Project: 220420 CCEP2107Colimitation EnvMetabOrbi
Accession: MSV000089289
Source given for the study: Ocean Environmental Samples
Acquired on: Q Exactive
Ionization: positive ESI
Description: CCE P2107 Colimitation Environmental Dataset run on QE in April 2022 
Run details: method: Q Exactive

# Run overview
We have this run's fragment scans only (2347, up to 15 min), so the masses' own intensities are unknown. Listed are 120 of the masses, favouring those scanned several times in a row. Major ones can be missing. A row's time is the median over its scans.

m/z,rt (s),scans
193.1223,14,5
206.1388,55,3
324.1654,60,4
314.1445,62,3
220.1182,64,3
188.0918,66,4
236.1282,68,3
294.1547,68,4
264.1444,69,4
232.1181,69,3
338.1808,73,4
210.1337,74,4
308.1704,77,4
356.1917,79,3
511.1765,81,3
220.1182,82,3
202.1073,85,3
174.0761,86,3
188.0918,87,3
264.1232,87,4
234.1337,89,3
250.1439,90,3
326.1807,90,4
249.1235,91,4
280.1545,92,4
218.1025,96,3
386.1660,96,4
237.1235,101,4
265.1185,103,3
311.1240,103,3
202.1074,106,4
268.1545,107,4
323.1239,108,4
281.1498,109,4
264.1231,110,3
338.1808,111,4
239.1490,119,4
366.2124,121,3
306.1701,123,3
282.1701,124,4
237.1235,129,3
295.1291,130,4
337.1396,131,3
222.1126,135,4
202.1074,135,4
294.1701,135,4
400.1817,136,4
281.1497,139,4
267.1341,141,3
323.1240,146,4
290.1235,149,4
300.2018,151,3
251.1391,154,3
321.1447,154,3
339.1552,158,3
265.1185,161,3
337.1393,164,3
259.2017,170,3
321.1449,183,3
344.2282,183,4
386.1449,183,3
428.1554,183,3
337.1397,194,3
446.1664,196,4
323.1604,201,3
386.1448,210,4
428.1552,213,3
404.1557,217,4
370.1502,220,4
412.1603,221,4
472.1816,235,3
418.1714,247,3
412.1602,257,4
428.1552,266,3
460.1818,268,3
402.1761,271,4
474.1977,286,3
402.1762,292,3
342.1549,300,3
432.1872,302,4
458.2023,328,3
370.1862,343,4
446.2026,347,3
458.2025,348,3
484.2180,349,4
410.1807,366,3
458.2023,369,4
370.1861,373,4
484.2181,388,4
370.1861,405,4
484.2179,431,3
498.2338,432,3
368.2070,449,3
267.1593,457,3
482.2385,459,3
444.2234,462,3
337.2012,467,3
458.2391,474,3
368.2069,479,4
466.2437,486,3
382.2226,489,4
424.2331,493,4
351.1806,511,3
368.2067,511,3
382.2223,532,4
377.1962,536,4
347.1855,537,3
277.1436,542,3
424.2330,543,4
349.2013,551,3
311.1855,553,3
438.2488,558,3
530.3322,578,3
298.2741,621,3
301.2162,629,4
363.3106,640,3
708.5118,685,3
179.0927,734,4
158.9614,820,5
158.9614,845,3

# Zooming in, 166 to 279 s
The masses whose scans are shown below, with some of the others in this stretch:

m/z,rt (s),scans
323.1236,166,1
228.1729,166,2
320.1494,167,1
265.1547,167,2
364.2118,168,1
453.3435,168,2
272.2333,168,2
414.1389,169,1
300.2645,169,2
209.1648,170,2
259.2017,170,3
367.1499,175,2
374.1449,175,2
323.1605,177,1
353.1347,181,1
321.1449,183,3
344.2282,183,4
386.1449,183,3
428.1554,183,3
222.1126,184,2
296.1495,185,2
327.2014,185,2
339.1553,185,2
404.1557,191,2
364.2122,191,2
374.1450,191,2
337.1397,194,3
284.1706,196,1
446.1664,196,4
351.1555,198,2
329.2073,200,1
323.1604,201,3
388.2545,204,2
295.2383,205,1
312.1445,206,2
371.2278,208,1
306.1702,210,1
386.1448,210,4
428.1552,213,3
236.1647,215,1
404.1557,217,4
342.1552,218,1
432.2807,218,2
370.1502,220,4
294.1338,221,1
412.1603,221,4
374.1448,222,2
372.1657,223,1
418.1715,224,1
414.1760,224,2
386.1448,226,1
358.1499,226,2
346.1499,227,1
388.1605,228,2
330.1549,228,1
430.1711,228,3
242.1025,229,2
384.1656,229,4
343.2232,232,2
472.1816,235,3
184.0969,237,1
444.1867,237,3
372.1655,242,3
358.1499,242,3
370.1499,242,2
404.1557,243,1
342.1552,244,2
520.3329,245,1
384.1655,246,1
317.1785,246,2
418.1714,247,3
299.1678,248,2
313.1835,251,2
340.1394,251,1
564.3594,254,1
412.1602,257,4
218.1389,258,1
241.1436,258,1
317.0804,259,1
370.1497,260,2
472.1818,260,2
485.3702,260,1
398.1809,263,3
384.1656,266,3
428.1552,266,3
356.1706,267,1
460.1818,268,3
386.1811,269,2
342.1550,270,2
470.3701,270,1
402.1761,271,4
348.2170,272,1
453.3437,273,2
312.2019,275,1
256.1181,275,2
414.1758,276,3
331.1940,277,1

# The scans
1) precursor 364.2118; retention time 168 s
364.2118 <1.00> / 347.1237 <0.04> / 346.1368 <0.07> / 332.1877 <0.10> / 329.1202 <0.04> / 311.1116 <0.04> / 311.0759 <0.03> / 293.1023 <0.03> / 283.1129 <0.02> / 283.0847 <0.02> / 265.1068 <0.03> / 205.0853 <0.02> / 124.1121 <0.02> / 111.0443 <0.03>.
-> Ion formula probably C20H30NO5+.

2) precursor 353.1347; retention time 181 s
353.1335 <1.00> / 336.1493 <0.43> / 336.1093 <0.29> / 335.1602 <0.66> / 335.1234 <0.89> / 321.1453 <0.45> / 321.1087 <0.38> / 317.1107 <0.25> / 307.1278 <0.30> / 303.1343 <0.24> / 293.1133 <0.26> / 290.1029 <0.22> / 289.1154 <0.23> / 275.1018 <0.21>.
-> Ion formula probably C16H21N2O7+. Confidence 0.54.
Peak assignments: 353.1335 = precursor; 335.1234 = C16H19N2O6+ loss of H2O; 321.1087 = C15H17N2O6+ loss of CH4O; 293.1133 = C14H17N2O5+ loss of C2H4O2; 290.1029 = C15H16NO5+ loss of CH5NO2; 289.1154 = C12H19NO7+•

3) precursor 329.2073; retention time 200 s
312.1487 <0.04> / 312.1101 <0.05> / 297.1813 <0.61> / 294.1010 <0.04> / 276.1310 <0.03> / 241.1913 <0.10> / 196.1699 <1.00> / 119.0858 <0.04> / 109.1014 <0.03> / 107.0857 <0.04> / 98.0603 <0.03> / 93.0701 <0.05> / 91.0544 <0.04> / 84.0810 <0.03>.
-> Neutral losses: CH4O to 297.1813. Formula candidates: C16H29N2O5+, score 0.52. Top candidate: [M+H]+ of C16H28N2O5. If C16H29N2O5+: assigned product ions: 297.1813 C15H25N2O4+, 241.1913 C13H25N2O2+, 196.1699 C12H22NO+, 119.0858 C9H11+, 107.0857 C8H11+, 93.0701 C7H9+. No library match.

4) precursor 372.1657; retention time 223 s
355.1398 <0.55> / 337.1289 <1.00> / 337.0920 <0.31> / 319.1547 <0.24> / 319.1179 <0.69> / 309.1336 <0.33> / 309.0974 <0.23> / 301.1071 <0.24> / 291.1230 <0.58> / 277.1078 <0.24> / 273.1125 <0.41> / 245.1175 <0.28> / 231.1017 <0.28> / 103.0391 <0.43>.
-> Likely formula C17H22O8 ([M+NH4]+, ion C17H26NO8+). Confidence 0.96.
Peak assignments: 355.1398 = C17H23O8+ loss of NH3; 337.1289 = C17H21O7+ loss of H2O + NH3; 319.1179 = C17H19O6+ loss of 2 H2O + NH3; 309.1336 = C16H21O6+ loss of CH5NO2; 309.0974 = C15H17O7+; 301.1071 = C17H17O5+; 291.1230 = C16H19O5+; 277.1078 = C15H17O5+; 273.1125 = C16H17O4+; 245.1175 = C15H17O3+; 231.1017 = C14H15O3+; 103.0391 = C4H7O3+

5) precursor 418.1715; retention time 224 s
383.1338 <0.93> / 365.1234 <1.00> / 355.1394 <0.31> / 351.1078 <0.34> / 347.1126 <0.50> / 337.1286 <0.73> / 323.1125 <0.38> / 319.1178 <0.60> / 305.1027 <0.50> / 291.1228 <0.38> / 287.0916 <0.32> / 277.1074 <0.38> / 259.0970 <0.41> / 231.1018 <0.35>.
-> Likely formula C18H24O10 ([M+NH4]+, ion C18H28NO10+). Confidence 0.93.
Peak assignments: 383.1338 = C18H23O9+ loss of H2O + NH3; 365.1234 = C18H21O8+ loss of 2 H2O + NH3; 355.1394 = C17H23O8+ loss of CH5NO2; 351.1078 = C17H19O8+; 347.1126 = C18H19O7+; 337.1286 = C17H21O7+; 323.1125 = C16H19O7+; 319.1178 = C17H19O6+; 305.1027 = C16H17O6+; 291.1228 = C16H19O5+; 287.0916 = C16H15O5+; 277.1074 = C15H17O5+; 259.0970 = C15H15O4+

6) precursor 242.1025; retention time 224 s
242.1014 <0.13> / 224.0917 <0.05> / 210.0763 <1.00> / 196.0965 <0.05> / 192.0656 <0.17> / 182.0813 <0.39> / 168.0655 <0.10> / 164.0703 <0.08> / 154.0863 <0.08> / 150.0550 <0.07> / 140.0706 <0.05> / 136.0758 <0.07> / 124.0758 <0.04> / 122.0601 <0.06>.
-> Likely formula C11H15NO5 ([M+H]+, ion C11H16NO5+). Confidence 0.87.
Peak assignments: 242.1014 = precursor; 224.0917 = C11H14NO4+ loss of H2O; 210.0763 = C10H12NO4+ loss of CH4O; 196.0965 = C10H14NO3+ loss of CH2O2; 192.0656 = C10H10NO3+; 182.0813 = C9H12NO3+ loss of C2H4O2; 168.0655 = C8H10NO3+ loss of C3H6O2; 164.0703 = C9H10NO2+ loss of C2H6O3; 154.0863 = C8H12NO2+ loss of C3H4O3; 150.0550 = C8H8NO2+ loss of C3H8O3; 140.0706 = C7H10NO2+; 136.0758 = C8H10NO+; 124.0758 = C7H10NO+; 122.0601 = C7H8NO+

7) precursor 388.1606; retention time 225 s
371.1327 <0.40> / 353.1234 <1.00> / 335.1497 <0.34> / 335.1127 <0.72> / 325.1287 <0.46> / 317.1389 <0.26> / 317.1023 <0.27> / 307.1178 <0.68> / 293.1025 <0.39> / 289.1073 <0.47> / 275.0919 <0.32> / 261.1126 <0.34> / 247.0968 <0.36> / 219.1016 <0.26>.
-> Likely formula C17H22O9 ([M+NH4]+, ion C17H26NO9+). Confidence 0.98. Class: Prenol lipids.
Peak assignments: 353.1234 = C17H21O8+ loss of H2O + NH3; 335.1127 = C17H19O7+ loss of 2 H2O + NH3; 325.1287 = C16H21O7+ loss of CH5NO2; 317.1023 = C17H17O6+; 307.1178 = C16H19O6+; 293.1025 = C15H17O6+; 289.1073 = C16H17O5+; 275.0919 = C15H15O5+; 261.1126 = C15H17O4+; 247.0968 = C14H15O4+; 219.1016 = C13H15O3+

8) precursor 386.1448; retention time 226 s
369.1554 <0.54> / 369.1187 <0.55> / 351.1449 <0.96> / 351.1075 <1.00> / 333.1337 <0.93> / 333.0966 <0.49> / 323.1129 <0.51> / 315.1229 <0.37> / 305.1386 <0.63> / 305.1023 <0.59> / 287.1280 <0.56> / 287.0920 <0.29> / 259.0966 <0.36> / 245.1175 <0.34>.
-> Likely formula C17H20O9 ([M+NH4]+, ion C17H24NO9+). Confidence 0.95.
Peak assignments: 369.1187 = C17H21O9+ loss of NH3; 351.1075 = C17H19O8+ loss of H2O + NH3; 333.0966 = C17H17O7+ loss of 2 H2O + NH3; 323.1129 = C16H19O7+ loss of CH5NO2; 305.1023 = C16H17O6+; 287.0920 = C16H15O5+; 259.0966 = C15H15O4+; 245.1175 = C15H17O3+

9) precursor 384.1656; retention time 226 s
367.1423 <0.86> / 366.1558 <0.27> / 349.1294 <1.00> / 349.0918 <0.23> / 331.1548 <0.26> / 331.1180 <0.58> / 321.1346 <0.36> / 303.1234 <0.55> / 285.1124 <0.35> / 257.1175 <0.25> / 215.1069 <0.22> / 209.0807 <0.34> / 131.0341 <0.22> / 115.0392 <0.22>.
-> Composition C18H26NO8+; not identified further. Confidence 1.00.
Peak assignments: 366.1558 = C18H24NO7+ loss of H2O; 349.1294 = C18H21O7+ loss of H2O + NH3; 331.1180 = C18H19O6+ loss of 2 H2O + NH3; 321.1346 = C17H21O6+ loss of CH5NO2; 303.1234 = C17H19O5+; 285.1124 = C17H17O4+; 257.1175 = C16H17O3+; 215.1069 = C14H15O2+; 209.0807 = C11H13O4+; 131.0341 = C5H7O4+; 115.0392 = C5H7O3+

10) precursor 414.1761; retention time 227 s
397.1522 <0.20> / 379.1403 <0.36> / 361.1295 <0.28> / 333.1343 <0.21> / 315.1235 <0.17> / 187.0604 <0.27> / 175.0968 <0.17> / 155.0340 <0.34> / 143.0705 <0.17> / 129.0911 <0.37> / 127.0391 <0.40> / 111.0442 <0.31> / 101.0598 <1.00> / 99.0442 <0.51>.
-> Likely formula C19H24O9 ([M+NH4]+, ion C19H28NO9+). Confidence 0.86.
Peak assignments: 379.1403 = C19H23O8+ loss of H2O + NH3; 361.1295 = C19H21O7+ loss of 2 H2O + NH3; 333.1343 = C18H21O6+; 315.1235 = C18H19O5+; 187.0604 = C8H11O5+; 175.0968 = C8H15O4+; 155.0340 = C7H7O4+; 143.0705 = C7H11O3+; 129.0911 = C7H13O2+; 127.0391 = C6H7O3+; 111.0442 = C6H7O2+; 101.0598 = C5H9O2+; 99.0442 = C5H7O2+

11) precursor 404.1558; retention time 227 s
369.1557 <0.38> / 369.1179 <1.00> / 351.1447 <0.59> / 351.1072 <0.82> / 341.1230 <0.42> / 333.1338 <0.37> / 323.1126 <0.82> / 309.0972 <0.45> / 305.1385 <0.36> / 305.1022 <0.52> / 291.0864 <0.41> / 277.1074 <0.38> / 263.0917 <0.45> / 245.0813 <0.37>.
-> Likely formula C17H22O10 ([M+NH4]+, ion C17H26NO10+). Confidence 0.94.
Peak assignments: 369.1179 = C17H21O9+ loss of H2O + NH3; 351.1072 = C17H19O8+ loss of 2 H2O + NH3; 341.1230 = C16H21O8+ loss of CH5NO2; 323.1126 = C16H19O7+; 309.0972 = C15H17O7+; 305.1022 = C16H17O6+; 291.0864 = C15H15O6+; 277.1074 = C15H17O5+; 263.0917 = C14H15O5+; 245.0813 = C14H13O4+

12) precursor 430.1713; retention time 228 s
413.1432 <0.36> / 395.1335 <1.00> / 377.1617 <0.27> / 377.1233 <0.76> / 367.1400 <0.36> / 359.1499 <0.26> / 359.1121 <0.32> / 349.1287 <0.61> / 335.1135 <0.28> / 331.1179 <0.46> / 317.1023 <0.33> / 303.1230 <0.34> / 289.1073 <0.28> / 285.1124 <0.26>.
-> Likely formula C19H24O10 ([M+NH4]+, ion C19H28NO10+). Confidence 0.96.
Peak assignments: 395.1335 = C19H23O9+ loss of H2O + NH3; 377.1233 = C19H21O8+ loss of 2 H2O + NH3; 367.1400 = C18H23O8+ loss of CH5NO2; 359.1121 = C19H19O7+; 349.1287 = C18H21O7+; 335.1135 = C17H19O7+; 331.1179 = C18H19O6+; 317.1023 = C17H17O6+; 303.1230 = C17H19O5+; 289.1073 = C16H17O5+; 285.1124 = C17H17O4+

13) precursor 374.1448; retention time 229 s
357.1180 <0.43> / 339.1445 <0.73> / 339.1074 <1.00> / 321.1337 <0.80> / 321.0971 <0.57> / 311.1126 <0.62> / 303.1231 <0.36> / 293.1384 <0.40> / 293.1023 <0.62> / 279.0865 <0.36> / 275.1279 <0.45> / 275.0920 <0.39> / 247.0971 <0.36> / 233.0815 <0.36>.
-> Likely formula C16H20O9 ([M+NH4]+, ion C16H24NO9+). Confidence 1.00.
Peak assignments: 357.1180 = C16H21O9+ loss of NH3; 339.1074 = C16H19O8+ loss of H2O + NH3; 321.0971 = C16H17O7+ loss of 2 H2O + NH3; 311.1126 = C15H19O7+ loss of CH5NO2; 293.1023 = C15H17O6+; 279.0865 = C14H15O6+; 275.0920 = C15H15O5+; 247.0971 = C14H15O4+; 233.0815 = C13H13O4+

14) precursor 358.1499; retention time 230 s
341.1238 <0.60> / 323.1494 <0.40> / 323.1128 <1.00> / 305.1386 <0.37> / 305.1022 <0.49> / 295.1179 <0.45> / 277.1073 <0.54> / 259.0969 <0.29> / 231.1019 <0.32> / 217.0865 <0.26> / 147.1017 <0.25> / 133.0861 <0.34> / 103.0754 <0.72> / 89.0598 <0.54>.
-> Composition C16H24NO8+; not identified further. Confidence 1.00.
Peak assignments: 341.1238 = C16H21O8+ loss of NH3; 323.1128 = C16H19O7+ loss of H2O + NH3; 305.1022 = C16H17O6+ loss of 2 H2O + NH3; 295.1179 = C15H19O6+ loss of CH5NO2; 277.1073 = C15H17O5+; 259.0969 = C15H15O4+; 231.1019 = C14H15O3+; 217.0865 = C13H13O3+; 147.1017 = C7H15O3+; 133.0861 = C6H13O3+; 103.0754 = C5H11O2+; 89.0598 = C4H9O2+

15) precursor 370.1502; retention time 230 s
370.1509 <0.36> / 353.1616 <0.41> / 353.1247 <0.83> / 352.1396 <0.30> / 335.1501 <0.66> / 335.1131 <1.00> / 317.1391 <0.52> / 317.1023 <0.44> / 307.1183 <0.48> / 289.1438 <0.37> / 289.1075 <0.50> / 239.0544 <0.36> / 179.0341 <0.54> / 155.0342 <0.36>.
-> Composition C17H24NO8+; not identified further. Confidence 0.99.
Peak assignments: 370.1509 = precursor; 352.1396 = C17H22NO7+ loss of H2O; 335.1131 = C17H19O7+ loss of H2O + NH3; 317.1023 = C17H17O6+ loss of 2 H2O + NH3; 307.1183 = C16H19O6+ loss of CH5NO2; 289.1075 = C16H17O5+; 239.0544 = C11H11O6+; 179.0341 = C9H7O4+; 155.0342 = C7H7O4+

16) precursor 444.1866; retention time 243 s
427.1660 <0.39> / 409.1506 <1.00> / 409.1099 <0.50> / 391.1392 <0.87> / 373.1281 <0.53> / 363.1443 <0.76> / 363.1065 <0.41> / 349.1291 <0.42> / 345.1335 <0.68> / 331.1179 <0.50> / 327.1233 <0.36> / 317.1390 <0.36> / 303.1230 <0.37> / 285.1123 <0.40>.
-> Likely formula C20H26O10 ([M+NH4]+, ion C20H30NO10+). Confidence 0.97.
Peak assignments: 409.1506 = C20H25O9+ loss of H2O + NH3; 391.1392 = C20H23O8+ loss of 2 H2O + NH3; 373.1281 = C20H21O7+; 363.1443 = C19H23O7+; 349.1291 = C18H21O7+; 345.1335 = C19H21O6+; 331.1179 = C18H19O6+; 327.1233 = C19H19O5+; 317.1390 = C18H21O5+; 303.1230 = C17H19O5+; 285.1123 = C17H17O4+

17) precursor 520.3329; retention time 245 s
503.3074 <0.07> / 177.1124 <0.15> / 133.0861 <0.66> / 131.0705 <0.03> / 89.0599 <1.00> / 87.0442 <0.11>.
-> [M+NH4]+, C22H46O12, OCCOCCOCCOCCOCCOCCOCCOCCOCCOCCOCCO, undecaethylene glycol [level 2].
Peak assignments: 503.3074 = C22H47O12+ loss of NH3; 177.1124 = C8H17O4+; 133.0861 = C6H13O3+; 131.0705 = C6H11O3+; 89.0599 = C4H9O2+; 87.0442 = C4H7O2+

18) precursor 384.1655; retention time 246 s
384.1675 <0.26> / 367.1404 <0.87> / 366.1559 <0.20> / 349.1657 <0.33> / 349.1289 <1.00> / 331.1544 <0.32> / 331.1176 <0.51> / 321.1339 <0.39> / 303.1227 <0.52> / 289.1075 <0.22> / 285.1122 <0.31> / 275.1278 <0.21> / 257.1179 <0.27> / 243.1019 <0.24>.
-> Composition C18H26NO8+; not identified further. Confidence 1.00.
Peak assignments: 384.1675 = precursor; 366.1559 = C18H24NO7+ loss of H2O; 349.1289 = C18H21O7+ loss of H2O + NH3; 331.1176 = C18H19O6+ loss of 2 H2O + NH3; 321.1339 = C17H21O6+ loss of CH5NO2; 303.1227 = C17H19O5+; 289.1075 = C16H17O5+; 285.1122 = C17H17O4+; 275.1278 = C16H19O4+; 257.1179 = C16H17O3+; 243.1019 = C15H15O3+

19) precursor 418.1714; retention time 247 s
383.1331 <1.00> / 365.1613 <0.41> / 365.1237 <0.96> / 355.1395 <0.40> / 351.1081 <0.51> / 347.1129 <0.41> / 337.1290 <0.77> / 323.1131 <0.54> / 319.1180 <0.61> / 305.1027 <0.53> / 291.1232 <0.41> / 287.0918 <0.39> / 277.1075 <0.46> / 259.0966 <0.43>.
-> Likely formula C18H24O10 ([M+NH4]+, ion C18H28NO10+). Confidence 0.94.
Peak assignments: 383.1331 = C18H23O9+ loss of H2O + NH3; 365.1237 = C18H21O8+ loss of 2 H2O + NH3; 355.1395 = C17H23O8+ loss of CH5NO2; 351.1081 = C17H19O8+; 347.1129 = C18H19O7+; 337.1290 = C17H21O7+; 323.1131 = C16H19O7+; 319.1180 = C17H19O6+; 305.1027 = C16H17O6+; 291.1232 = C16H19O5+; 287.0918 = C16H15O5+; 277.1075 = C15H17O5+; 259.0966 = C15H15O4+

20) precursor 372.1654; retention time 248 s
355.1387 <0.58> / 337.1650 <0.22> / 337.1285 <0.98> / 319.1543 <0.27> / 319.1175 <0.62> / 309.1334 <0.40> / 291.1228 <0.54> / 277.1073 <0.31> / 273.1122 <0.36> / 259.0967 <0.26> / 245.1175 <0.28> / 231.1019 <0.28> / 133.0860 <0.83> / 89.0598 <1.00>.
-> Likely formula C17H22O8 ([M+NH4]+, ion C17H26NO8+). Confidence 0.99.
Peak assignments: 355.1387 = C17H23O8+ loss of NH3; 337.1285 = C17H21O7+ loss of H2O + NH3; 319.1175 = C17H19O6+ loss of 2 H2O + NH3; 309.1334 = C16H21O6+ loss of CH5NO2; 291.1228 = C16H19O5+; 277.1073 = C15H17O5+; 273.1122 = C16H17O4+; 259.0967 = C15H15O4+; 245.1175 = C15H17O3+; 231.1019 = C14H15O3+; 133.0860 = C6H13O3+; 89.0598 = C4H9O2+

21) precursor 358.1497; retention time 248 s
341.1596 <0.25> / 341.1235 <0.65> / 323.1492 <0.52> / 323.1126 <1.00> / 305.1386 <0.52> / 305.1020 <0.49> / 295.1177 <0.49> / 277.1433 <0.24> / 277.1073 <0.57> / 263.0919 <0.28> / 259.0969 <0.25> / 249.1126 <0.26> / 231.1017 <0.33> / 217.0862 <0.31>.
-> Composition C16H24NO8+; not identified further. Confidence 1.00.
Peak assignments: 341.1235 = C16H21O8+ loss of NH3; 323.1126 = C16H19O7+ loss of H2O + NH3; 305.1020 = C16H17O6+ loss of 2 H2O + NH3; 295.1177 = C15H19O6+ loss of CH5NO2; 277.1073 = C15H17O5+; 263.0919 = C14H15O5+; 259.0969 = C15H15O4+; 249.1126 = C14H17O4+; 231.1017 = C14H15O3+; 217.0862 = C13H13O3+

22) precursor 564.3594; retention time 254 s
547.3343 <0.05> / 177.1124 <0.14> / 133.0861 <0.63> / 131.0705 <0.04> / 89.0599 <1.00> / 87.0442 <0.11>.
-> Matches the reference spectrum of dodecaethylene glycol. Formula C24H50O13, ion [M+NH4]+, structure OCCOCCOCCOCCOCCOCCOCCOCCOCCOCCOCCOCCO.
Peak assignments: 547.3343 = C24H51O13+ loss of NH3; 177.1124 = C8H17O4+; 133.0861 = C6H13O3+; 131.0705 = C6H11O3+; 89.0599 = C4H9O2+; 87.0442 = C4H7O2+

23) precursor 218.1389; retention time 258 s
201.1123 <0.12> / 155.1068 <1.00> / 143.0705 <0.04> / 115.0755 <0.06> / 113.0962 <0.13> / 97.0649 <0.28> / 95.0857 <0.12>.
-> Composition C10H20NO4+; not identified further. Confidence 1.00.
Peak assignments: 201.1123 = C10H17O4+ loss of NH3; 155.1068 = C9H15O2+ loss of CH5NO2; 143.0705 = C7H11O3+ loss of C3H9NO; 115.0755 = C6H11O2+; 113.0962 = C7H13O+; 97.0649 = C6H9O+; 95.0857 = C7H11+

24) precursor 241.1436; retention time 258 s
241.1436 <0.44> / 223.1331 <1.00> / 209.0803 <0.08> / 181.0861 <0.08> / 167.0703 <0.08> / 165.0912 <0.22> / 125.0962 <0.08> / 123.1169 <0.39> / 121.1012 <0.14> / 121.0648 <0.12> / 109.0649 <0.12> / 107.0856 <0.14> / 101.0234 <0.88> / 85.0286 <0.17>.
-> Likely formula C13H20O4 ([M+H]+, ion C13H21O4+). Confidence 0.95.
Peak assignments: 241.1436 = precursor; 223.1331 = C13H19O3+ loss of H2O; 181.0861 = C10H13O3+ loss of C3H8O; 167.0703 = C9H11O3+ loss of C4H10O; 165.0912 = C10H13O2+ loss of C3H8O2; 125.0962 = C8H13O+; 123.1169 = C9H15+; 121.1012 = C9H13+; 121.0648 = C8H9O+; 109.0649 = C7H9O+; 107.0856 = C8H11+; 101.0234 = C4H5O3+; 85.0286 = C4H5O2+

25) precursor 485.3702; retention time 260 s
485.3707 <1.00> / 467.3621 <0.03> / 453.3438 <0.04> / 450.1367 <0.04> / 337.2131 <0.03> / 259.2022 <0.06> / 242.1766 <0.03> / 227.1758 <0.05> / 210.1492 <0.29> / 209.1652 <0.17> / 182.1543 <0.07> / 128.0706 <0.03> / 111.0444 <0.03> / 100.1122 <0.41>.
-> Likely formula C25H48N4O5 ([M+H]+, ion C25H49N4O5+). Confidence 0.97.
Peak assignments: 485.3707 = precursor; 453.3438 = C24H45N4O4+ loss of CH4O; 259.2022 = C13H27N2O3+; 227.1758 = C12H23N2O2+; 210.1492 = C12H20NO2+; 209.1652 = C12H21N2O+; 182.1543 = C11H20NO+; 128.0706 = C6H10NO2+; 111.0444 = C6H7O2+; 100.1122 = C6H14N+

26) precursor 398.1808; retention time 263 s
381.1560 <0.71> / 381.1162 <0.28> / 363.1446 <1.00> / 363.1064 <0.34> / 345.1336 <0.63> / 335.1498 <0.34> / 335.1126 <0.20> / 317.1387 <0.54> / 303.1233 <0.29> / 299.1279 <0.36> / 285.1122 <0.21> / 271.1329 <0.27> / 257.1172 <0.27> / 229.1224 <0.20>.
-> Likely formula C19H24O8 ([M+NH4]+, ion C19H28NO8+). Confidence 0.97.
Peak assignments: 363.1446 = C19H23O7+ loss of H2O + NH3; 345.1336 = C19H21O6+ loss of 2 H2O + NH3; 335.1498 = C18H23O6+ loss of CH5NO2; 335.1126 = C17H19O7+; 317.1387 = C18H21O5+; 303.1233 = C17H19O5+; 299.1279 = C18H19O4+; 285.1122 = C17H17O4+; 271.1329 = C17H19O3+; 257.1172 = C16H17O3+; 229.1224 = C15H17O2+

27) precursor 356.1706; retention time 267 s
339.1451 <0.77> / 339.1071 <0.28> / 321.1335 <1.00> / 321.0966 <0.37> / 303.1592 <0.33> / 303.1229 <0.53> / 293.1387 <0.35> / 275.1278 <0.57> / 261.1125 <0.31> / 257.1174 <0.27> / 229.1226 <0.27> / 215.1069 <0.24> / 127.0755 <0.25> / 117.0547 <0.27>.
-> Composition C17H26NO7+; not identified further. Confidence 1.00.
Peak assignments: 339.1451 = C17H23O7+ loss of NH3; 321.1335 = C17H21O6+ loss of H2O + NH3; 303.1229 = C17H19O5+ loss of 2 H2O + NH3; 293.1387 = C16H21O5+ loss of CH5NO2; 275.1278 = C16H19O4+; 261.1125 = C15H17O4+; 257.1174 = C16H17O3+; 229.1226 = C15H17O2+; 215.1069 = C14H15O2+; 127.0755 = C7H11O2+; 117.0547 = C5H9O3+

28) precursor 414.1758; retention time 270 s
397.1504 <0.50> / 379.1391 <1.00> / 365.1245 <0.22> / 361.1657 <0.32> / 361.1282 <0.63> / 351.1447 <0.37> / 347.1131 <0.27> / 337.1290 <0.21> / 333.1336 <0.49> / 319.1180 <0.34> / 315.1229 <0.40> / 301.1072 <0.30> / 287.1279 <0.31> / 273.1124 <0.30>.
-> Likely formula C19H24O9 ([M+NH4]+, ion C19H28NO9+). Confidence 0.99.
Peak assignments: 397.1504 = C19H25O9+ loss of NH3; 379.1391 = C19H23O8+ loss of H2O + NH3; 365.1245 = C18H21O8+; 361.1282 = C19H21O7+ loss of 2 H2O + NH3; 351.1447 = C18H23O7+ loss of CH5NO2; 347.1131 = C18H19O7+; 337.1290 = C17H21O7+ loss of C2H7NO2; 333.1336 = C18H21O6+; 319.1180 = C17H19O6+; 315.1229 = C18H19O5+; 301.1072 = C17H17O5+; 287.1279 = C17H19O4+; 273.1124 = C16H17O4+

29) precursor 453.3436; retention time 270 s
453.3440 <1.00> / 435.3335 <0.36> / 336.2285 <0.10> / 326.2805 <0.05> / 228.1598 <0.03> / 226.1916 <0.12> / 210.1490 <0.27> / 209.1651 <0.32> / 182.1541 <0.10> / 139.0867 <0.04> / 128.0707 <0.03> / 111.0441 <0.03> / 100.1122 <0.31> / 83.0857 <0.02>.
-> Composition C24H45N4O4+; not identified further. Confidence 1.00.
Peak assignments: 453.3440 = precursor; 435.3335 = C24H43N4O3+ loss of H2O; 336.2285 = C18H30N3O3+; 326.2805 = C18H36N3O2+; 228.1598 = C12H22NO3+; 226.1916 = C12H24N3O+; 210.1490 = C12H20NO2+; 209.1651 = C12H21N2O+; 182.1541 = C11H20NO+; 139.0867 = C7H11N2O+; 128.0707 = C6H10NO2+; 111.0441 = C6H7O2+; 100.1122 = C6H14N+; 83.0857 = C6H11+

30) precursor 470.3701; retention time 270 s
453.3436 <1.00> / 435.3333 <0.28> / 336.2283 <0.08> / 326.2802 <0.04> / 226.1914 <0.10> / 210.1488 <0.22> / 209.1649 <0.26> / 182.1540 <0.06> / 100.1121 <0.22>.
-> [M+NH4]+ of C24H44N4O4; best candidate, uncertain: O=C1CCCCC(=O)NCCCCCCNC(=O)CCCCC(=O)NCCCCCCN1. Confidence 0.68.
Peak assignments: 453.3436 = C24H45N4O4+ loss of NH3; 435.3333 = C24H43N4O3+ loss of H2O + NH3; 326.2802 = C18H36N3O2+; 226.1914 = C12H24N3O+; 210.1488 = C12H20NO2+; 209.1649 = C12H21N2O+; 182.1540 = C11H20NO+; 100.1121 = C6H14N+
Ranked candidates for C24H44N4O4 [M+NH4]+: O=C1CCCCC(=O)NCCCCCCNC(=O)CCCCC(=O)NCCCCCCN1: 0.68; other: 0.32

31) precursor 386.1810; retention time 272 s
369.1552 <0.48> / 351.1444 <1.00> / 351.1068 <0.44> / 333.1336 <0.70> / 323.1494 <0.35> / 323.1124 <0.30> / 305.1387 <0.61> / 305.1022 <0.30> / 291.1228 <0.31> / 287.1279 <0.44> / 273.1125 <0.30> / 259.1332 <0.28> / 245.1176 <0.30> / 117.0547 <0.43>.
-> Likely formula C18H24O8 ([M+NH4]+, ion C18H28NO8+). Confidence 0.98.
Peak assignments: 369.1552 = C18H25O8+ loss of NH3; 351.1444 = C18H23O7+ loss of H2O + NH3; 333.1336 = C18H21O6+ loss of 2 H2O + NH3; 323.1494 = C17H23O6+ loss of CH5NO2; 323.1124 = C16H19O7+; 305.1387 = C17H21O5+; 305.1022 = C16H17O6+; 291.1228 = C16H19O5+; 287.1279 = C17H19O4+; 273.1125 = C16H17O4+; 259.1332 = C16H19O3+; 245.1176 = C15H17O3+; 117.0547 = C5H9O3+

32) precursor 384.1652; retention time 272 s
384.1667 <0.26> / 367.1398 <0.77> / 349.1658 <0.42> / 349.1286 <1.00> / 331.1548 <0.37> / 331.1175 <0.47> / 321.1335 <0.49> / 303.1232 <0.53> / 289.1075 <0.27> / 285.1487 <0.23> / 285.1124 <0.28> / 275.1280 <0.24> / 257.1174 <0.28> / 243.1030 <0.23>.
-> Composition C18H26NO8+; not identified further. Confidence 1.00.
Peak assignments: 384.1667 = precursor; 367.1398 = C18H23O8+ loss of NH3; 349.1286 = C18H21O7+ loss of H2O + NH3; 331.1175 = C18H19O6+ loss of 2 H2O + NH3; 321.1335 = C17H21O6+ loss of CH5NO2; 303.1232 = C17H19O5+; 289.1075 = C16H17O5+; 285.1124 = C17H17O4+; 275.1280 = C16H19O4+; 257.1174 = C16H17O3+

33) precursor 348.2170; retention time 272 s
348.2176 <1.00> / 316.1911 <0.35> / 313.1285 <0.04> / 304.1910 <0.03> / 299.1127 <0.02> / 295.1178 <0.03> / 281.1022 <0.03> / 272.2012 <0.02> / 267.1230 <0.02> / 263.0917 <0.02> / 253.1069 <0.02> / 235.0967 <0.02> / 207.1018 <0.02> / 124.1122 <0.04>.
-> Ion formula probably C20H30NO4+. Confidence 0.66.
Peak assignments: 348.2176 = precursor; 316.1911 = C19H26NO3+ loss of CH4O; 304.1910 = C18H26NO3+ loss of C2H4O; 272.2012 = C18H26NO+ loss of C2H4O3; 235.0967 = C13H15O4+; 207.1018 = C12H15O3+; 124.1122 = C8H14N+

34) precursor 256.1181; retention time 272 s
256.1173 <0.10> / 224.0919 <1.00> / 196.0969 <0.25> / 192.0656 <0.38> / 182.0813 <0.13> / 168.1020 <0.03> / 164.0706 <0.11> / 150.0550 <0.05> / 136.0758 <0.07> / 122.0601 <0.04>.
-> Likely formula C12H17NO5 ([M+H]+, ion C12H18NO5+). Confidence 0.94.
Peak assignments: 256.1173 = precursor; 224.0919 = C11H14NO4+ loss of CH4O; 196.0969 = C10H14NO3+ loss of C2H4O2; 192.0656 = C10H10NO3+; 182.0813 = C9H12NO3+ loss of C3H6O2; 164.0706 = C9H10NO2+ loss of C3H8O3; 150.0550 = C8H8NO2+; 136.0758 = C8H10NO+
Ranked candidates for C12H17NO5 [M+H]+: COC(=O)CCC1(C)C=C(CC(=O)OC)NC1=O: 0.08; COC(=O)C=C1CNC(=O)C1(C)CCC(=O)OC: 0.06; COC(=O)CCC1C(=O)NC2(C)OC(=O)CC12C: 0.04; other: 0.82

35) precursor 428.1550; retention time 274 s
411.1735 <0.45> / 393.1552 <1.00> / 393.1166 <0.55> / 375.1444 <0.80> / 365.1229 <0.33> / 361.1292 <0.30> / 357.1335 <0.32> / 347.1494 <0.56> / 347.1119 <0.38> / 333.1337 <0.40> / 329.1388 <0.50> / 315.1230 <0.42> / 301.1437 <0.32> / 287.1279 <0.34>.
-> Likely formula C19H22O10 ([M+NH4]+, ion C19H26NO10+). Confidence 0.89.
Peak assignments: 365.1229 = C18H21O8+ loss of CH5NO2; 347.1119 = C18H19O7+; 333.1337 = C18H21O6+ loss of CH5NO4; 315.1230 = C18H19O5+; 301.1437 = C18H21O4+; 287.1279 = C17H19O4+

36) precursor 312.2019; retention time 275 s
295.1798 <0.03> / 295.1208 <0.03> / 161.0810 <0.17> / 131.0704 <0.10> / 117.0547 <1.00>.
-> Likely formula C13H26O7 ([M+NH4]+, ion C13H30NO7+). Confidence 0.99. Class: Carboxylic acids and derivatives.
Peak assignments: 161.0810 = C7H13O4+; 131.0704 = C6H11O3+; 117.0547 = C5H9O3+

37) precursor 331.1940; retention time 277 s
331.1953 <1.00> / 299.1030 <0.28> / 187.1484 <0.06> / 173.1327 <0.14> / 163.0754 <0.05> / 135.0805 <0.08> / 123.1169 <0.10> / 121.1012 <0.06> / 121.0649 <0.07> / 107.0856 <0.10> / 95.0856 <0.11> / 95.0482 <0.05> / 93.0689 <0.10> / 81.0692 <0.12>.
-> By mass alone: 173.1327 C13H17+, 123.1169 C9H15+, 121.1012 C9H13+, 121.0649 C8H9O+, 107.0856 C8H11+, 95.0856 C7H11+. No confident formula. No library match.

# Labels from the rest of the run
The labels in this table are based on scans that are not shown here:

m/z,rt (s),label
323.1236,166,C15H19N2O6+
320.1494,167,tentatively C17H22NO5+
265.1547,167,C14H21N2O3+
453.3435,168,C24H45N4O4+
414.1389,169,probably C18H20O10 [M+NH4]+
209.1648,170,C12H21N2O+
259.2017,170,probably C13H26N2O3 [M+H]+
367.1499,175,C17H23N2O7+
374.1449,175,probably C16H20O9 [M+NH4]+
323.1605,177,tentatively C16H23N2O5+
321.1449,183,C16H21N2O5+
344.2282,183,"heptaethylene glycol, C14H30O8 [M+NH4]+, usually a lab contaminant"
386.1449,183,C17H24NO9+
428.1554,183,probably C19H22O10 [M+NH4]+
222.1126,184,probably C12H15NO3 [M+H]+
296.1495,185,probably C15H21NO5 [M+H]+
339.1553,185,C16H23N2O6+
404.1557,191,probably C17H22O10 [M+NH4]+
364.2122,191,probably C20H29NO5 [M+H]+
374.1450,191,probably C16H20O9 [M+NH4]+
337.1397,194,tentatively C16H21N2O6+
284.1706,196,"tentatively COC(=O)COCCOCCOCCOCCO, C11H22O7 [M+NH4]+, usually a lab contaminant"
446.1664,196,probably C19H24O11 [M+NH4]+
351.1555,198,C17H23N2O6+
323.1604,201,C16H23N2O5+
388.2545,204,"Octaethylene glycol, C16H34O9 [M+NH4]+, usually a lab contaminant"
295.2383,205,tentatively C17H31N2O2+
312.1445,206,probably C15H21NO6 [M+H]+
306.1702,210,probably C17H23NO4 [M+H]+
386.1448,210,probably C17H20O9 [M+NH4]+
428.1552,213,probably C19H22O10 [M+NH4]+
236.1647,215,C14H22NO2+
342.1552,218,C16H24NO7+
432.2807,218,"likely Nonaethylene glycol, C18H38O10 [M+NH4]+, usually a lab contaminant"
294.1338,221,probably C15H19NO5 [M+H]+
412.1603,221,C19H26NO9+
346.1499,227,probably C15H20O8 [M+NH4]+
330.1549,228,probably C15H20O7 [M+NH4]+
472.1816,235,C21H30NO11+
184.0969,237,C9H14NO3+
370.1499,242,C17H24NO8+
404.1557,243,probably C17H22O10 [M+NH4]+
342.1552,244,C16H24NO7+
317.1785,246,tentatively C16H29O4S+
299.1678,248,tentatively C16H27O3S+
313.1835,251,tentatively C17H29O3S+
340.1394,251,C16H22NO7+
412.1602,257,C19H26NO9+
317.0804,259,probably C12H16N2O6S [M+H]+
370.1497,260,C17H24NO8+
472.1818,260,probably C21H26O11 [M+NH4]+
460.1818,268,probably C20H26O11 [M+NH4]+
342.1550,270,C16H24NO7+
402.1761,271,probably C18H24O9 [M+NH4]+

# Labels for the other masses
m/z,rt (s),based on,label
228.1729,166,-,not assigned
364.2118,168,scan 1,tentatively C20H30NO5+
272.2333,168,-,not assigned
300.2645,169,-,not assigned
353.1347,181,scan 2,tentatively C16H21N2O7+
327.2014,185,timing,"probably [M+H]+ of the molecule that gives 344.2282 (heptaethylene glycol), usually a lab contaminant"
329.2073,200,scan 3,not assigned
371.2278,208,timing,"probably [M+H]+ of the molecule that gives 388.2545 (Octaethylene glycol), usually a lab contaminant"
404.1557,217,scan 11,probably C17H22O10 [M+NH4]+
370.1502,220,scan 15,C17H24NO8+
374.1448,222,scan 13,probably C16H20O9 [M+NH4]+
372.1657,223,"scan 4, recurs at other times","probably C17H22O8 [M+NH4]+ (perhaps background, or a peak's tail)"
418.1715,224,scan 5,probably C18H24O10 [M+NH4]+
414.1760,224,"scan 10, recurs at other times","probably C19H24O9 [M+NH4]+ (perhaps background, or a peak's tail)"
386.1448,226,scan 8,probably C17H20O9 [M+NH4]+
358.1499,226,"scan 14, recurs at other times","C16H24NO8+ (perhaps background, or a peak's tail)"
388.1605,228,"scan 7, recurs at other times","probably C17H22O9 [M+NH4]+ (perhaps background, or a peak's tail)"
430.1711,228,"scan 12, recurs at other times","probably C19H24O10 [M+NH4]+ (perhaps background, or a peak's tail)"
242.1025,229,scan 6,probably C11H15NO5 [M+H]+
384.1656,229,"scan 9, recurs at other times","C18H26NO8+ (perhaps background, or a peak's tail)"
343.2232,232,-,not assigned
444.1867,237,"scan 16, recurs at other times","probably C20H26O10 [M+NH4]+ (perhaps background, or a peak's tail)"
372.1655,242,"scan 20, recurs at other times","probably C17H22O8 [M+NH4]+ (perhaps background, or a peak's tail)"
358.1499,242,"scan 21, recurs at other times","C16H24NO8+ (perhaps background, or a peak's tail)"
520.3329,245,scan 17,"putatively undecaethylene glycol, C22H46O12 [M+NH4]+, usually a lab contaminant"
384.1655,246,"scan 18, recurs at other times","C18H26NO8+ (perhaps background, or a peak's tail)"
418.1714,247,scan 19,probably C18H24O10 [M+NH4]+
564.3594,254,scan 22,"putatively dodecaethylene glycol, C24H50O13 [M+NH4]+, usually a lab contaminant"
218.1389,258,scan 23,C10H20NO4+
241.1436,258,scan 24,probably C13H20O4 [M+H]+
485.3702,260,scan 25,probably C25H48N4O5 [M+H]+
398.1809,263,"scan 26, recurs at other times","probably C19H24O8 [M+NH4]+ (perhaps background, or a peak's tail)"
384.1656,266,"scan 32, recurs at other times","C18H26NO8+ (perhaps background, or a peak's tail)"
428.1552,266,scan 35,probably C19H22O10 [M+NH4]+
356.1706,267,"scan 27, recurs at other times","C17H26NO7+ (perhaps background, or a peak's tail)"
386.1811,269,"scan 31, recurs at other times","probably C18H24O8 [M+NH4]+ (perhaps background, or a peak's tail)"
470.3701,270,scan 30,"tentatively O=C1CCCCC(=O)NCCCCCCNC(=O)CCCCC(=O)NCCCCCCN1, C24H44N4O4 [M+NH4]+, usually a lab contaminant"
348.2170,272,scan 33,tentatively C20H30NO4+
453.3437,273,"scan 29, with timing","probably [M+H]+ of the molecule that gives 470.3701 (tentatively O=C1CCCCC(=O)NCCCCCCNC(=O)CCCCC(=O)NCCCCCCN1), usually a lab contaminant"
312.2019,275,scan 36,probably C13H26O7 [M+NH4]+
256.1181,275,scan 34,probably C12H17NO5 [M+H]+
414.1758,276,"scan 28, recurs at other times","probably C19H24O9 [M+NH4]+ (perhaps background, or a peak's tail)"
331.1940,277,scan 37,not assigned

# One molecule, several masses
- At 183 s, 2 masses probably come from one molecule, heptaethylene glycol (C14H30O8), usually a lab contaminant: 344.2282 [M+NH4]+ and 327.2014 [M+H]+.
- At 204 s, 2 masses probably come from one molecule, Octaethylene glycol (C16H34O9), usually a lab contaminant: 388.2545 [M+NH4]+ and 371.2278 [M+H]+.
- At 270 s, 2 masses probably come from one molecule, tentatively O=C1CCCCC(=O)NCCCCCCNC(=O)CCCCC(=O)NCCCCCCN1 (C24H44N4O4), usually a lab contaminant: 470.3701 [M+NH4]+ and 453.3437 [M+H]+.